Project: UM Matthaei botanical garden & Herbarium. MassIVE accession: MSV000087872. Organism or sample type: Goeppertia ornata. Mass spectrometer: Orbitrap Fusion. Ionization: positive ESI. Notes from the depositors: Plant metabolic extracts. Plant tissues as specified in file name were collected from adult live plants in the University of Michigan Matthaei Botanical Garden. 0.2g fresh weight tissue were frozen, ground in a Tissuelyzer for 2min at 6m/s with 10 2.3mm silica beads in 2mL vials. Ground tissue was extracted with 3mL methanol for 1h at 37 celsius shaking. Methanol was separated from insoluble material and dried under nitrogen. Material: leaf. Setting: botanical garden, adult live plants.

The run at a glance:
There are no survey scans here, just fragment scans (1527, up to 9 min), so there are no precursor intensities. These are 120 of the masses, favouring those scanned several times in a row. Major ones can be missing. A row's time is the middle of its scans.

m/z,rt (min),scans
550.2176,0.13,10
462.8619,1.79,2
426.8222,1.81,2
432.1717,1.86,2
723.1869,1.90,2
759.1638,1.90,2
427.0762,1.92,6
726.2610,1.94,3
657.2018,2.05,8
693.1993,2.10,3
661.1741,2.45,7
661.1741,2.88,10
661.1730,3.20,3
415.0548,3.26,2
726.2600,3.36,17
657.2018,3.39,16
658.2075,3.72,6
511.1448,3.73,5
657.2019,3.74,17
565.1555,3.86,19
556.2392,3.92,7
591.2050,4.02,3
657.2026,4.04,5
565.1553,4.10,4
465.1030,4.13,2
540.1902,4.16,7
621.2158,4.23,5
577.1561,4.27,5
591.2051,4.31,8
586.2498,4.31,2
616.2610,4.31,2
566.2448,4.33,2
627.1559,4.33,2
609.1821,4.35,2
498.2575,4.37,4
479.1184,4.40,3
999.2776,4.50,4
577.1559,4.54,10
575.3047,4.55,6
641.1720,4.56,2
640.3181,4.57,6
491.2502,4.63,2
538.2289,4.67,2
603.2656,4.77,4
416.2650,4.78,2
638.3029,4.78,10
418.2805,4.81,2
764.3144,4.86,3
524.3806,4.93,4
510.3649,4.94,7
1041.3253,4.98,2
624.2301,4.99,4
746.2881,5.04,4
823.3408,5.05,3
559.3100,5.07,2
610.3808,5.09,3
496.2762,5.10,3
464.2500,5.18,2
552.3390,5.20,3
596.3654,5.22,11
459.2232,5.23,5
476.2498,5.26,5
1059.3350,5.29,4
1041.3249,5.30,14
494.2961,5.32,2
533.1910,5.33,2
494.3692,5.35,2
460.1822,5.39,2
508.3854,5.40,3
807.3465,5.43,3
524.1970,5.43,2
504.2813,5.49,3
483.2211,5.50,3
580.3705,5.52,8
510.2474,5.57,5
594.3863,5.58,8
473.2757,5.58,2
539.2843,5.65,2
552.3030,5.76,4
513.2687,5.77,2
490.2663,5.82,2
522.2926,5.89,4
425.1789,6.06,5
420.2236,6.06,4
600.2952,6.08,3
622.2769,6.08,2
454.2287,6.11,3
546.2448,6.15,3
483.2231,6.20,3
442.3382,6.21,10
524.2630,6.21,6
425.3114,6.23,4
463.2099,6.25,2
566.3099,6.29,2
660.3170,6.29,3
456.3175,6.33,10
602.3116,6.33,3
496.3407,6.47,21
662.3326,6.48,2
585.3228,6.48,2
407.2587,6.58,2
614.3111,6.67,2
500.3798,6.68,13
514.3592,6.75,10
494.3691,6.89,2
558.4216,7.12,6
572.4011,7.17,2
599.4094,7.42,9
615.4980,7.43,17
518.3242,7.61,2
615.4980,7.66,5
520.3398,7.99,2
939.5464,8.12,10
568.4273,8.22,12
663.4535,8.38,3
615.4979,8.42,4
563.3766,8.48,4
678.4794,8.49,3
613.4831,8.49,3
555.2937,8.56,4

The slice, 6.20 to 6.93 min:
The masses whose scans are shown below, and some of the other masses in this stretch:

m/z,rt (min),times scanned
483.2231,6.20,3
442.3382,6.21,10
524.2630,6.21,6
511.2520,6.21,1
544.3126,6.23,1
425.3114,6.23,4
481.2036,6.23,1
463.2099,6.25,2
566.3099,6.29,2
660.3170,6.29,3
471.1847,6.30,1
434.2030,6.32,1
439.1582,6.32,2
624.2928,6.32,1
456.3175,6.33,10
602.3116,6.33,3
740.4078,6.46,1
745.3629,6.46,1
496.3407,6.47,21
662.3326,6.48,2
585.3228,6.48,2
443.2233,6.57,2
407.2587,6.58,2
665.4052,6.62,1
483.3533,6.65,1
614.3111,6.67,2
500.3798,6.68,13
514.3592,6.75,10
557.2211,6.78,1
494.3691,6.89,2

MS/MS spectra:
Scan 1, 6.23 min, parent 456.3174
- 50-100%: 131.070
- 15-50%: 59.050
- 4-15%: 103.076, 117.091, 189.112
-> C21H46NO9+; most likely C21H42O9 as [M+NH4]+. No structure assigned.
Structure candidates for C21H42O9 [M+NH4]+, most likely first: 0.15 CC(O)COC(C)COC(C)COC(C)COC(C)COC(C)COC(C)C(=O)O (in silico) | 0.05 CC(O)COC(C)COC(C)COC(C)COC(C)COC(C)COCCC(=O)O | 0.80 other
Peak formulas, by exact mass: 189.112 = C9H17O4+ | 131.070 = C6H11O3+ | 117.091 = C6H13O2+ | 103.076 = C5H11O2+ | 59.050 = C3H7O+

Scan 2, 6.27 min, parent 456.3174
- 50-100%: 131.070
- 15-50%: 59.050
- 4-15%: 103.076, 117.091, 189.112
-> C21H46NO9+; most likely C21H42O9 as [M+NH4]+. No structure assigned. Class: Organooxygen compounds.
Structure candidates for C21H42O9 [M+NH4]+, most likely first: 0.15 CC(O)COC(C)COC(C)COC(C)COC(C)COC(C)COC(C)C(=O)O (in silico) | 0.05 CC(O)COC(C)COC(C)COC(C)COC(C)COC(C)COCCC(=O)O | 0.80 other
Peak formulas, by exact mass: 189.112 = C9H17O4+ | 131.070 = C6H11O3+ | 117.091 = C6H13O2+ | 103.076 = C5H11O2+ | 59.050 = C3H7O+

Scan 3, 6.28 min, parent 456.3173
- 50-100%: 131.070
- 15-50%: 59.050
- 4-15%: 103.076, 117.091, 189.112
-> C21H46NO9+; most likely C21H42O9 as [M+NH4]+. No structure assigned.
Structure candidates for C21H42O9 [M+NH4]+, most likely first: 0.15 CC(O)COC(C)COC(C)COC(C)COC(C)COC(C)COC(C)C(=O)O (in silico) | 0.05 CC(O)COC(C)COC(C)COC(C)COC(C)COC(C)COCCC(=O)O | 0.80 other
Peak formulas, by exact mass: 189.112 = C9H17O4+ | 131.070 = C6H11O3+ | 117.091 = C6H13O2+ | 103.076 = C5H11O2+ | 59.050 = C3H7O+

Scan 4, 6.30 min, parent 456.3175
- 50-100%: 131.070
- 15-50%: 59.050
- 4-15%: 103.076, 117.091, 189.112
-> C21H46NO9+; most likely C21H42O9 as [M+NH4]+. No structure assigned. Class: Organooxygen compounds.
Structure candidates for C21H42O9 [M+NH4]+, most likely first: 0.15 CC(O)COC(C)COC(C)COC(C)COC(C)COC(C)COC(C)C(=O)O (in silico) | 0.05 CC(O)COC(C)COC(C)COC(C)COC(C)COC(C)COCCC(=O)O | 0.80 other
Peak formulas, by exact mass: 189.112 = C9H17O4+ | 131.070 = C6H11O3+ | 117.091 = C6H13O2+ | 103.076 = C5H11O2+ | 59.050 = C3H7O+

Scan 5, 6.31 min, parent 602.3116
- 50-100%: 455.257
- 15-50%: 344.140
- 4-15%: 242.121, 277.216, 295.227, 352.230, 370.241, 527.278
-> Ion formula probably C28H48N3O9S+. Class: Carboxylic acids and derivatives. This ion alone may not settle the call.
Peak formulas, by exact mass: 527.278 = C26H43N2O7S+ (loss of C2H5NO2) | 455.257 = C23H39N2O5S+ (loss of C5H9NO4) | 370.241 = C20H36NO3S+ | 352.230 = C20H34NO2S+ | 344.140 = C15H24N2O5S+• | 295.227 = C18H31O3+ | 277.216 = C18H29O2+ | 242.121 = C12H20NO2S+

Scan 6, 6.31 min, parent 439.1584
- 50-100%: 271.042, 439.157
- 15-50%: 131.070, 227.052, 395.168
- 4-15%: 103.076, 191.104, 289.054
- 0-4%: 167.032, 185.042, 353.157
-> C19H28NaO10+; most likely C19H28O10 as [M+Na]+. No structure assigned.
Structure candidates for C19H28O10 [M+Na]+, most likely first: 0.10 CC(C)=CCCC(C)=CC(=O)OC1OC(COC(=O)CC(=O)O)C(O)C(O)C1O (in silico) | 0.90 other
Peak formulas, by exact mass: 439.157 = C19H28NaO10+ (precursor) | 395.168 = C18H28NaO8+ (loss of CO2) | 353.157 = C16H26NaO7+ (loss of C3H2O3) | 289.054 = C9H14NaO9+ (loss of C10H14O) | 271.042 = C9H12NaO8+ (loss of C10H16O2) | 227.052 = C8H12NaO6+ | 191.104 = C10H16NaO2+ | 185.042 = C6H10NaO5+ | 167.032 = C6H8NaO4+ | 131.070 = C6H11O3+ | 103.076 = C5H11O2+

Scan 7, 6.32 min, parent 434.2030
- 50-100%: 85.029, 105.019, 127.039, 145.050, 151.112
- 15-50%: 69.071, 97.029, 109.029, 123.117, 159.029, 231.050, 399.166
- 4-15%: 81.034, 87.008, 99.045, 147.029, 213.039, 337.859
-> Comes out with scan 6, and together they fit one molecule, C19H28O10, as [M+Na]+ there and [M+NH4]+ here. That would make the ion C19H32NO10+.
Peak formulas, by exact mass: 399.166 = C19H27O9+ (loss of H2O + NH3) | 231.050 = C9H11O7+ | 213.039 = C9H9O6+ | 159.029 = C6H7O5+ | 151.112 = C10H15O+ | 147.029 = C5H7O5+ | 145.050 = C6H9O4+ | 127.039 = C6H7O3+ | 123.117 = C9H15+ | 109.029 = C6H5O2+ | 105.019 = C3H5O4+ | 99.045 = C5H7O2+ | 97.029 = C5H5O2+ | 87.008 = C3H3O3+ | 85.029 = C4H5O2+ | 81.034 = C5H5O+ | 69.071 = C5H9+

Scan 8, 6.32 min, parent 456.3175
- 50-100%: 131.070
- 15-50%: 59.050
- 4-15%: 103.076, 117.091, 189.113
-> C21H46NO9+; most likely C21H42O9 as [M+NH4]+. No structure assigned.
Structure candidates for C21H42O9 [M+NH4]+, most likely first: 0.15 CC(O)COC(C)COC(C)COC(C)COC(C)COC(C)COC(C)C(=O)O (in silico) | 0.05 CC(O)COC(C)COC(C)COC(C)COC(C)COC(C)COCCC(=O)O | 0.80 other
Peak formulas, by exact mass: 189.113 = C9H17O4+ | 131.070 = C6H11O3+ | 117.091 = C6H13O2+ | 103.076 = C5H11O2+ | 59.050 = C3H7O+

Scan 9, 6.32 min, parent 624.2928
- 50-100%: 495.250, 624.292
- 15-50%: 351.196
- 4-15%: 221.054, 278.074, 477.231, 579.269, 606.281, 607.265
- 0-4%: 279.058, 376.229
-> Ion formula probably C28H47N3NaO9S+. Class: Carboxylic acids and derivatives.
Peak formulas, by exact mass: 624.292 = C28H47N3NaO9S+ (precursor) | 607.265 = C28H44N2NaO9S+ (loss of NH3) | 606.281 = C28H45N3NaO8S+ (loss of H2O) | 495.250 = C23H40N2NaO6S+ (loss of C5H7NO3) | 221.054 = C8H10N2NaO4+

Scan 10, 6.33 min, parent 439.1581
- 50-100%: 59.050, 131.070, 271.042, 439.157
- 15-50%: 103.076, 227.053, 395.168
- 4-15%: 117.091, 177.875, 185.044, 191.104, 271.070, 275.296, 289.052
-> C19H28NaO10+; most likely C19H28O10 as [M+Na]+. No structure assigned.
Peak formulas, by exact mass: 439.157 = C19H28NaO10+ (precursor) | 395.168 = C18H28NaO8+ (loss of CO2) | 271.042 = C9H12NaO8+ (loss of C10H16O2) | 227.053 = C8H12NaO6+ | 191.104 = C10H16NaO2+ | 185.044 = C8H9O5+ | 131.070 = C6H11O3+ | 117.091 = C6H13O2+ | 103.076 = C5H11O2+ | 59.050 = C3H7O+

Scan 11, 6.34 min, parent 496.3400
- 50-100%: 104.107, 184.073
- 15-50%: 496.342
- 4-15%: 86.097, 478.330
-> Lipid: LPC 16:0 (C24H50NO7P, [M+H]+). The spectrum gives chain length, not branching or attachment site.
Peak formulas, by exact mass: 496.342 = C24H51NO7P+ (precursor) | 478.330 = C24H49NO6P+ (loss of H2O) | 184.073 = C5H15NO4P+ | 104.107 = C5H14NO+ | 86.097 = C5H12N+

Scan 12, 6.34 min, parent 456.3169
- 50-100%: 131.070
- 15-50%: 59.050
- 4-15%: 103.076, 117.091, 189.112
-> C21H46NO9+; most likely C21H42O9 as [M+NH4]+. No structure assigned.
Structure candidates for C21H42O9 [M+NH4]+, most likely first: 0.15 CC(O)COC(C)COC(C)COC(C)COC(C)COC(C)COC(C)C(=O)O (in silico) | 0.05 CC(O)COC(C)COC(C)COC(C)COC(C)COC(C)COCCC(=O)O | 0.80 other
Peak formulas, by exact mass: 189.112 = C9H17O4+ | 131.070 = C6H11O3+ | 117.091 = C6H13O2+ | 103.076 = C5H11O2+ | 59.050 = C3H7O+

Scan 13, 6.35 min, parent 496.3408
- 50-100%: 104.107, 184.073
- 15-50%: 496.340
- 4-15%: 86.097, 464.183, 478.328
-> Fragments are those of a lysophosphatidylcholine. Mass fits LPC 16:0, C24H50NO7P, as [M+H]+. The spectrum gives chain length, not branching or attachment site.
Peak formulas, by exact mass: 496.340 = C24H51NO7P+ (precursor) | 478.328 = C24H49NO6P+ (loss of H2O) | 184.073 = C5H15NO4P+ | 104.107 = C5H14NO+ | 86.097 = C5H12N+

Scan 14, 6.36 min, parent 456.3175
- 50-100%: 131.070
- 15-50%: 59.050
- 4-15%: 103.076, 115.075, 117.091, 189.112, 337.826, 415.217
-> C21H46NO9+; most likely C21H42O9 as [M+NH4]+. No structure assigned.
Structure candidates for C21H42O9 [M+NH4]+, most likely first: 0.15 CC(O)COC(C)COC(C)COC(C)COC(C)COC(C)COC(C)C(=O)O (in silico) | 0.05 CC(O)COC(C)COC(C)COC(C)COC(C)COC(C)COCCC(=O)O | 0.80 other
Peak formulas, by exact mass: 189.112 = C9H17O4+ | 131.070 = C6H11O3+ | 117.091 = C6H13O2+ | 115.075 = C6H11O2+ | 103.076 = C5H11O2+ | 59.050 = C3H7O+

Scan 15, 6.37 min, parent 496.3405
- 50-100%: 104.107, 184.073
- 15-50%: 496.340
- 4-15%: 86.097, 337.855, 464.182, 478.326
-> LPC 16:0, C24H50NO7P, [M+H]+; lysophosphatidylcholine by its class-specific fragments.
Peak formulas, by exact mass: 496.340 = C24H51NO7P+ (precursor) | 184.073 = C5H15NO4P+ | 104.107 = C5H14NO+ | 86.097 = C5H12N+

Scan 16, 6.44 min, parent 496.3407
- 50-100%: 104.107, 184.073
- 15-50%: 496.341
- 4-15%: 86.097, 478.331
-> LPC 16:0, C24H50NO7P, [M+H]+; lysophosphatidylcholine by its class-specific fragments. The spectrum gives chain length, not branching or attachment site.
Peak formulas, by exact mass: 496.341 = C24H51NO7P+ (precursor) | 478.331 = C24H49NO6P+ (loss of H2O) | 184.073 = C5H15NO4P+ | 104.107 = C5H14NO+ | 86.097 = C5H12N+

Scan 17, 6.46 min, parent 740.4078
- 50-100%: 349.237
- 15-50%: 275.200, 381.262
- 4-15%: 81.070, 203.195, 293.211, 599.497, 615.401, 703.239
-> Ion formula probably C34H62NO16+.
Peak formulas, by exact mass: 349.237 = C21H33O4+ | 293.211 = C18H29O3+ | 275.200 = C18H27O2+ | 81.070 = C6H9+

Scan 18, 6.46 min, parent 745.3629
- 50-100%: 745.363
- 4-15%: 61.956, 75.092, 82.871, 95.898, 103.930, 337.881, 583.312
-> Ion formula probably C34H58NaO16+. This ion alone may not settle the call.

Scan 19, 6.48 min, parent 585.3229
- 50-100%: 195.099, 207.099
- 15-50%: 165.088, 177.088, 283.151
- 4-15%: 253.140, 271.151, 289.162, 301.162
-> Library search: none. Ranked ion formulas (unconfirmed): C28H50NaO11+ 0.10.

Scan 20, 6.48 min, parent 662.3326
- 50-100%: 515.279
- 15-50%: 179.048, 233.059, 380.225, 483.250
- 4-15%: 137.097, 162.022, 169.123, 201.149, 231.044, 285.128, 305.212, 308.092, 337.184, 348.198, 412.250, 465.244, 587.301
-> Ion formula probably C30H52N3O11S+.
Peak formulas, by exact mass: 587.301 = C28H47N2O9S+ (loss of C2H5NO2) | 515.279 = C25H43N2O7S+ (loss of C5H9NO4) | 483.250 = C27H35N2O6+ | 380.225 = C21H34NO3S+ | 337.184 = C19H29O3S+ | 305.212 = C19H29O3+ | 233.059 = C8H13N2O4S+ | 201.149 = C11H21O3+ | 169.123 = C10H17O2+ | 162.022 = C5H8NO3S+ | 137.097 = C9H13O+

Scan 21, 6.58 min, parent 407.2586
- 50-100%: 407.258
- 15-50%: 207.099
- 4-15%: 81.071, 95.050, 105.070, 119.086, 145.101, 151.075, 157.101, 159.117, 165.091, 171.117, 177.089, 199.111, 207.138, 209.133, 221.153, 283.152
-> Ion formula probably C27H35O3+.
Peak formulas, by exact mass: 407.258 = C27H35O3+ (precursor) | 221.153 = C14H21O2+ (loss of C13H14O) | 209.133 = C16H17+ (loss of C11H18O3) | 207.138 = C13H19O2+ | 199.111 = C14H15O+ | 171.117 = C13H15+ | 165.091 = C10H13O2+ | 159.117 = C12H15+ | 157.101 = C12H13+ | 151.075 = C9H11O2+ | 145.101 = C11H13+ | 119.086 = C9H11+ | 105.070 = C8H9+ | 95.050 = C6H7O+ | 81.071 = C6H9+

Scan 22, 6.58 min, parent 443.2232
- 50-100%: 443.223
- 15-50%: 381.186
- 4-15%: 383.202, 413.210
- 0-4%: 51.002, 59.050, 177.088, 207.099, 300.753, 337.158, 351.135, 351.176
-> Tentatively COCOCN(COC)c1nc(N(COC)COC)nc(N(COC)COC)n1 or a related isomer (C16H32N6O7, [M+Na]+).
Structure candidates for C16H32N6O7 [M+Na]+, most likely first: 0.27 COCOCN(COC)c1nc(N(COC)COC)nc(N(COC)COC)n1 | 0.12 COCN(COC)c1nc(N(COC)COC)nc(N(COC)COCCO)n1 (in silico) | 0.61 other
Peak formulas, by exact mass: 443.223 = C16H32N6NaO7+ (precursor) | 383.202 = C14H28N6NaO5+ (loss of C2H4O2) | 381.186 = C14H26N6NaO5+ (loss of C2H6O2) | 351.176 = C13H24N6NaO4+ (loss of C3H8O3) | 59.050 = C3H7O+

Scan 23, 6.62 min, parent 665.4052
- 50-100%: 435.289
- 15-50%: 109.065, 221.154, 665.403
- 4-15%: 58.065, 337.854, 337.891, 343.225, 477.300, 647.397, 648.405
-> Formula C40H56O8 ([M+H]+), rings plus double bonds: 13. No structure assigned.
Peak formulas, by exact mass: 665.403 = C40H57O8+ (precursor) | 647.397 = C40H55O7+ (loss of H2O) | 477.300 = C31H41O4+ (loss of C9H16O4) | 435.289 = C29H39O3+ | 221.154 = C14H21O2+ | 109.065 = C7H9O+

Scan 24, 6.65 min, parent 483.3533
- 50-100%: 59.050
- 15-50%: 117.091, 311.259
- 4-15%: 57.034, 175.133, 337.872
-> PPG (8), C24H50O9, [M+H]+, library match (level 2). SMILES CC(O)COC(C)COC(C)COC(C)COC(C)COC(C)COC(C)COC(C)CO Isomers are not excluded.
Peak formulas, by exact mass: 175.133 = C9H19O3+ | 117.091 = C6H13O2+ | 59.050 = C3H7O+ | 57.034 = C3H5O+

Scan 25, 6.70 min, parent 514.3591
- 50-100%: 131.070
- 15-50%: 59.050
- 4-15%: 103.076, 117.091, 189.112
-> C24H52NO10+; most likely C24H48O10 as [M+NH4]+. No structure assigned.
Structure candidates for C24H48O10 [M+NH4]+, most likely first: 0.16 CC(O)COC(C)COC(C)COC(C)COC(C)COC(C)COC(C)COC(C)C(=O)O (in silico) | 0.08 CC(O)COC(C)COC(C)COC(C)C(=O)OC(C)COC(C)COC(C)COC(C)CO | 0.04 CC(O)COC(C)COC(C)COC(C)COC(C)COC(C)COC(C)COCCC(=O)O | 0.72 other
Peak formulas, by exact mass: 189.112 = C9H17O4+ | 131.070 = C6H11O3+ | 117.091 = C6H13O2+ | 103.076 = C5H11O2+ | 59.050 = C3H7O+

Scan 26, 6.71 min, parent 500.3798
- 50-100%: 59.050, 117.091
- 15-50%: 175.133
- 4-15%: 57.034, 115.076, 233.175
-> Comes out with scan 24, and the two masses fit one molecule, C24H50O9, as [M+H]+ there and [M+NH4]+ here. [M+NH4]+ of C24H50O9, probably PPG (8), CC(O)COC(C)COC(C)COC(C)COC(C)COC(C)COC(C)COC(C)CO. Class: Organooxygen compounds.
Structure candidates for C24H50O9 [M+NH4]+, most likely first: 0.72 PPG (8), CC(O)COC(C)COC(C)COC(C)COC(C)COC(C)COC(C)COC(C)CO | 0.06 CC(O)COC(C)COC(C)COC(C)COCC(C)OCC(C)OCC(C)OCC(C)O | 0.22 other
Peak formulas, by exact mass: 233.175 = C12H25O4+ | 175.133 = C9H19O3+ | 117.091 = C6H13O2+ | 115.076 = C6H11O2+ | 59.050 = C3H7O+ | 57.034 = C3H5O+

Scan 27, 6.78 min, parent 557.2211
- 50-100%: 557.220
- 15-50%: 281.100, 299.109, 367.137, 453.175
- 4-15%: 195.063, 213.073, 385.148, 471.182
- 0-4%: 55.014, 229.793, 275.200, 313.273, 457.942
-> [M+Na]+ of C24H38O13, probably CC(O)CC(=O)OC(C)CC(=O)OC(C)CC(=O)OC(C)CC(=O)OC(C)CC(=O)OC(C)CC(=O)O.
Structure candidates for C24H38O13 [M+Na]+, most likely first: 0.79 CC(O)CC(=O)OC(C)CC(=O)OC(C)CC(=O)OC(C)CC(=O)OC(C)CC(=O)OC(C)CC(=O)O | 0.21 other
Peak formulas, by exact mass: 557.220 = C24H38NaO13+ (precursor) | 385.148 = C16H26NaO9+ (loss of C8H12O4) | 367.137 = C16H24NaO8+ (loss of C8H14O5) | 281.100 = C12H18NaO6+ | 275.200 = C18H27O2+ | 213.073 = C8H14NaO5+ | 195.063 = C8H12NaO4+

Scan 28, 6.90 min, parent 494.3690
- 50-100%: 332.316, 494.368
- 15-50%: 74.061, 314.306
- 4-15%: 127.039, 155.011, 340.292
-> A weak lead: HexSPB 19:0;O3, C25H51NO8, [M+H]+.
Peak formulas, by exact mass: 494.368 = C25H52NO8+ (precursor) | 332.316 = C19H42NO3+ (loss of C6H10O5) | 314.306 = C19H40NO2+ (loss of C6H12O6) | 127.039 = C6H7O3+ | 74.061 = C3H8NO+

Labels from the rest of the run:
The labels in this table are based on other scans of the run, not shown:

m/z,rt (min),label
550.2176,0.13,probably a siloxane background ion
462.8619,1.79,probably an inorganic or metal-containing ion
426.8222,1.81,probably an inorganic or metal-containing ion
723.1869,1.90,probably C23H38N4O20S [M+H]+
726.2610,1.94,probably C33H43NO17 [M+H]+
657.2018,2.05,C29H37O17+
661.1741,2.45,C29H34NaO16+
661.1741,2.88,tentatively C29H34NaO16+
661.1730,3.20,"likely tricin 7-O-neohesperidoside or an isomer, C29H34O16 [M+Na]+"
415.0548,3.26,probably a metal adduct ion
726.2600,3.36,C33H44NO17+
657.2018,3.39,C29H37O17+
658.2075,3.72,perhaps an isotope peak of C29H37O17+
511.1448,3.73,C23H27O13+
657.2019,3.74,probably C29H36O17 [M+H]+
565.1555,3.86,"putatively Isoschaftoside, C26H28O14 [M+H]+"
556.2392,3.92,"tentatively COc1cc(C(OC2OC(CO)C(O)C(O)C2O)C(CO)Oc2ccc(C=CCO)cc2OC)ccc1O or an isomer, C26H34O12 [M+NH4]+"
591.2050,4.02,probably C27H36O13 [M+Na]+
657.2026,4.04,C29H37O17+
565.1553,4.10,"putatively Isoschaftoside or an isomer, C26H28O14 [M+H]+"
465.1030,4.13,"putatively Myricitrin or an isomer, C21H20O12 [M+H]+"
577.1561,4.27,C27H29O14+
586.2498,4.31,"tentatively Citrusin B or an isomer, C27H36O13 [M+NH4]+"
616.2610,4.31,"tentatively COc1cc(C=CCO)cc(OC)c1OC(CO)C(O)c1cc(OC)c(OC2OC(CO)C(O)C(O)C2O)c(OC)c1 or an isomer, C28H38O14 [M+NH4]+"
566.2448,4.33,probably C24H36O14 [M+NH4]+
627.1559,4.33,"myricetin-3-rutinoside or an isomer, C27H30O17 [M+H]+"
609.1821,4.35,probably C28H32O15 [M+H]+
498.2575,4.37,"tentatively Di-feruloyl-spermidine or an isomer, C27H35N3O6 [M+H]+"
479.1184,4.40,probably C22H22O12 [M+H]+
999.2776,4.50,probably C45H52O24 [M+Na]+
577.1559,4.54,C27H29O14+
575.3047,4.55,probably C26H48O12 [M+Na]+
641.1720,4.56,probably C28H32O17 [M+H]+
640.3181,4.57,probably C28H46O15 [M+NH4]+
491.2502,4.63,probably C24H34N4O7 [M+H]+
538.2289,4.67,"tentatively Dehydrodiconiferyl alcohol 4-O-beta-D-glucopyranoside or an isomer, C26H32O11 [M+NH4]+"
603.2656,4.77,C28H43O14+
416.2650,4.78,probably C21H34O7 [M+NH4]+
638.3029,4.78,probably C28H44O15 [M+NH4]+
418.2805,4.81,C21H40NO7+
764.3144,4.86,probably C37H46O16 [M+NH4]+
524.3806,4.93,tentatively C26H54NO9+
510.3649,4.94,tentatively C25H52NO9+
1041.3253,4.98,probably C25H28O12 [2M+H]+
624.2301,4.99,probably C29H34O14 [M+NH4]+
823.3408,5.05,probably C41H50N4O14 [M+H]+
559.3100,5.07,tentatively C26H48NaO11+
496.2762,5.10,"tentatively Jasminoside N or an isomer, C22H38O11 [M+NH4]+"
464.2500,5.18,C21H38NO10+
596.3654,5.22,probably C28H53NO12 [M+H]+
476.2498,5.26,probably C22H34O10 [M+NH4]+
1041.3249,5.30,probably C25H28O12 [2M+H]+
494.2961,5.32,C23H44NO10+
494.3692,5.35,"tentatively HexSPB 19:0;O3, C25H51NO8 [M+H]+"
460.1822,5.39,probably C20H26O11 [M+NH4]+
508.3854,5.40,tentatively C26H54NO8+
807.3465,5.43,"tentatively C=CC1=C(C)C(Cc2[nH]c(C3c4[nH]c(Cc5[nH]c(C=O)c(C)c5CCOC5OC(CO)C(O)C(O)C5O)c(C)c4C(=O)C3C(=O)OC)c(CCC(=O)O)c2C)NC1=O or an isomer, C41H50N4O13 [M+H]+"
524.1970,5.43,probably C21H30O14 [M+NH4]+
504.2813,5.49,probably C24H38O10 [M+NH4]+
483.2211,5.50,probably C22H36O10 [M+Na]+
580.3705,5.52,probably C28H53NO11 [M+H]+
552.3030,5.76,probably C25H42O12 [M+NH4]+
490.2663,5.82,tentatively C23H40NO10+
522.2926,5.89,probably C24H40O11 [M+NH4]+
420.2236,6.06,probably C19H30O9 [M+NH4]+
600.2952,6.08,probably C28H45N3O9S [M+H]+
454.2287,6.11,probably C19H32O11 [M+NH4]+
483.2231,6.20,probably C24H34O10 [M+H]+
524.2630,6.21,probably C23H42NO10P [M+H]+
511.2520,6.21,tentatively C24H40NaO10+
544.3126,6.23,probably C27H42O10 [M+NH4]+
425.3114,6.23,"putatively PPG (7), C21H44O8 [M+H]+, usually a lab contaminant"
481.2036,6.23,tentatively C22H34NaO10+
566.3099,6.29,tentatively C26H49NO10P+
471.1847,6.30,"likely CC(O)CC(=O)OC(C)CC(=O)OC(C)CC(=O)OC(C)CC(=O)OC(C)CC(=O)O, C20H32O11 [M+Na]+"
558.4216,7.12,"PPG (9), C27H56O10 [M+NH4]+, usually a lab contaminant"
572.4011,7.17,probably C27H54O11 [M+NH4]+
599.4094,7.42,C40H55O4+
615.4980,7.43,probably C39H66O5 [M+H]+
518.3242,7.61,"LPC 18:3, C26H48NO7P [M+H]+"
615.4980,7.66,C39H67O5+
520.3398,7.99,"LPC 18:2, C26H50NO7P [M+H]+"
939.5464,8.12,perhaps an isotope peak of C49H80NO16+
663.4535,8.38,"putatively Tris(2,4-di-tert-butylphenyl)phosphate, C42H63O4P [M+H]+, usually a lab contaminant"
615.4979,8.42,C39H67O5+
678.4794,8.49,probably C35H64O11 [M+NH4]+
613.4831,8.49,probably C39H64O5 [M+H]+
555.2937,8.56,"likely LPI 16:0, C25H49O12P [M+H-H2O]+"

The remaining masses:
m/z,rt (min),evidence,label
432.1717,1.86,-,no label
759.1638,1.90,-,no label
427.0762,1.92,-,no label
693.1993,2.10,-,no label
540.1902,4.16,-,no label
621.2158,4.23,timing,probably [M+Na]+ of the molecule that gives 616.2610 (C28H38O14)
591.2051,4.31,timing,probably [M+Na]+ of the molecule that gives 586.2498 (tentatively Citrusin B or an isomer)
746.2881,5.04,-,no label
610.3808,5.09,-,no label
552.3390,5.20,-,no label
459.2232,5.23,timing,probably [M+H]+ of the molecule that gives 476.2498 (C22H34O10)
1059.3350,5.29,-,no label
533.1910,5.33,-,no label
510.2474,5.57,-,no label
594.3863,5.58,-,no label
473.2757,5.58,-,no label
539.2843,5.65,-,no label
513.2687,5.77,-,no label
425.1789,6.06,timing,probably [M+Na]+ of the molecule that gives 420.2236 (C19H30O9)
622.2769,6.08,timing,probably [M+Na]+ of the molecule that gives 600.2952 (C28H45N3O9S)
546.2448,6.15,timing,probably [M+Na]+ of the molecule that gives 524.2630 (C23H42NO10P)
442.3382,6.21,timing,"probably [M+NH4]+ of the molecule that gives 425.3114 (putatively PPG (7)), usually a lab contaminant"
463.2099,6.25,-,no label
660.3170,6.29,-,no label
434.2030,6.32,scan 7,probably C19H28O10 [M+NH4]+
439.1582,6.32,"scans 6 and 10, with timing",probably [M+Na]+ of the molecule that gives 434.2030 (C19H28O10)
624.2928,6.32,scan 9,tentatively C28H47N3NaO9S+
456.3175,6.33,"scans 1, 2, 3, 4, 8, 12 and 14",probably C21H42O9 [M+NH4]+
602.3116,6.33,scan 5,tentatively C28H48N3O9S+
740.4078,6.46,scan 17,tentatively C34H62NO16+
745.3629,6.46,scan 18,tentatively C34H58NaO16+
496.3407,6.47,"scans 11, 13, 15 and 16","LPC 16:0, C24H50NO7P [M+H]+"
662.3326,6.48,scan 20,tentatively C30H52N3O11S+
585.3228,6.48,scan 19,no label
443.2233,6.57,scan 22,"tentatively COCOCN(COC)c1nc(N(COC)COC)nc(N(COC)COC)n1 or an isomer, C16H32N6O7 [M+Na]+, usually a lab contaminant"
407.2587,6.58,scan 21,tentatively C27H35O3+
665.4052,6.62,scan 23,probably C40H56O8 [M+H]+
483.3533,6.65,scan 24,"putatively PPG (8), C24H50O9 [M+H]+, usually a lab contaminant"
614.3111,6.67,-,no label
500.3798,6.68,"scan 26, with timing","probably [M+NH4]+ of the molecule that gives 483.3533 (putatively PPG (8)), usually a lab contaminant"
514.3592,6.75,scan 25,probably C24H48O10 [M+NH4]+
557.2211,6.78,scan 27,"likely CC(O)CC(=O)OC(C)CC(=O)OC(C)CC(=O)OC(C)CC(=O)OC(C)CC(=O)OC(C)CC(=O)O, C24H38O13 [M+Na]+, usually a lab contaminant"
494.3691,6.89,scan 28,"tentatively HexSPB 19:0;O3, C25H51NO8 [M+H]+"
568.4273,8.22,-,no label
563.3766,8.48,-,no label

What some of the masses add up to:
- At 4.31 min, 2 masses probably come from one molecule, tentatively Citrusin B or an isomer (C27H36O13): 586.2498 [M+NH4]+ and 591.2051 [M+Na]+.
- At 4.31 min, 2 masses probably come from one molecule, tentatively COc1cc(C=CCO)cc(OC)c1OC(CO)C(O)c1cc(OC)c(OC2OC(CO)C(O)C(O)C2O)c(OC)c1 or an isomer (C28H38O14): 616.2610 [M+NH4]+ and 621.2158 [M+Na]+.
- At 5.26 min, 2 masses probably come from one molecule, C22H34O10: 476.2498 [M+NH4]+ and 459.2232 [M+H]+.
- At 6.06 min, 2 masses probably come from one molecule, C19H30O9: 420.2236 [M+NH4]+ and 425.1789 [M+Na]+.
- At 6.08 min, 2 masses probably come from one molecule, C28H45N3O9S: 600.2952 [M+H]+ and 622.2769 [M+Na]+.
- At 6.21 min, 2 masses probably come from one molecule, C23H42NO10P: 524.2630 [M+H]+ and 546.2448 [M+Na]+.
- At 6.23 min, 2 masses probably come from one molecule, putatively PPG (7) (C21H44O8), usually a lab contaminant: 425.3114 [M+H]+ and 442.3382 [M+NH4]+.
- At 6.32 min, 2 masses probably come from one molecule, C19H28O10: 434.2030 [M+NH4]+ and 439.1582 [M+Na]+.
- At 6.65 min, 2 masses probably come from one molecule, putatively PPG (8) (C24H50O9), usually a lab contaminant: 483.3533 [M+H]+ and 500.3798 [M+NH4]+.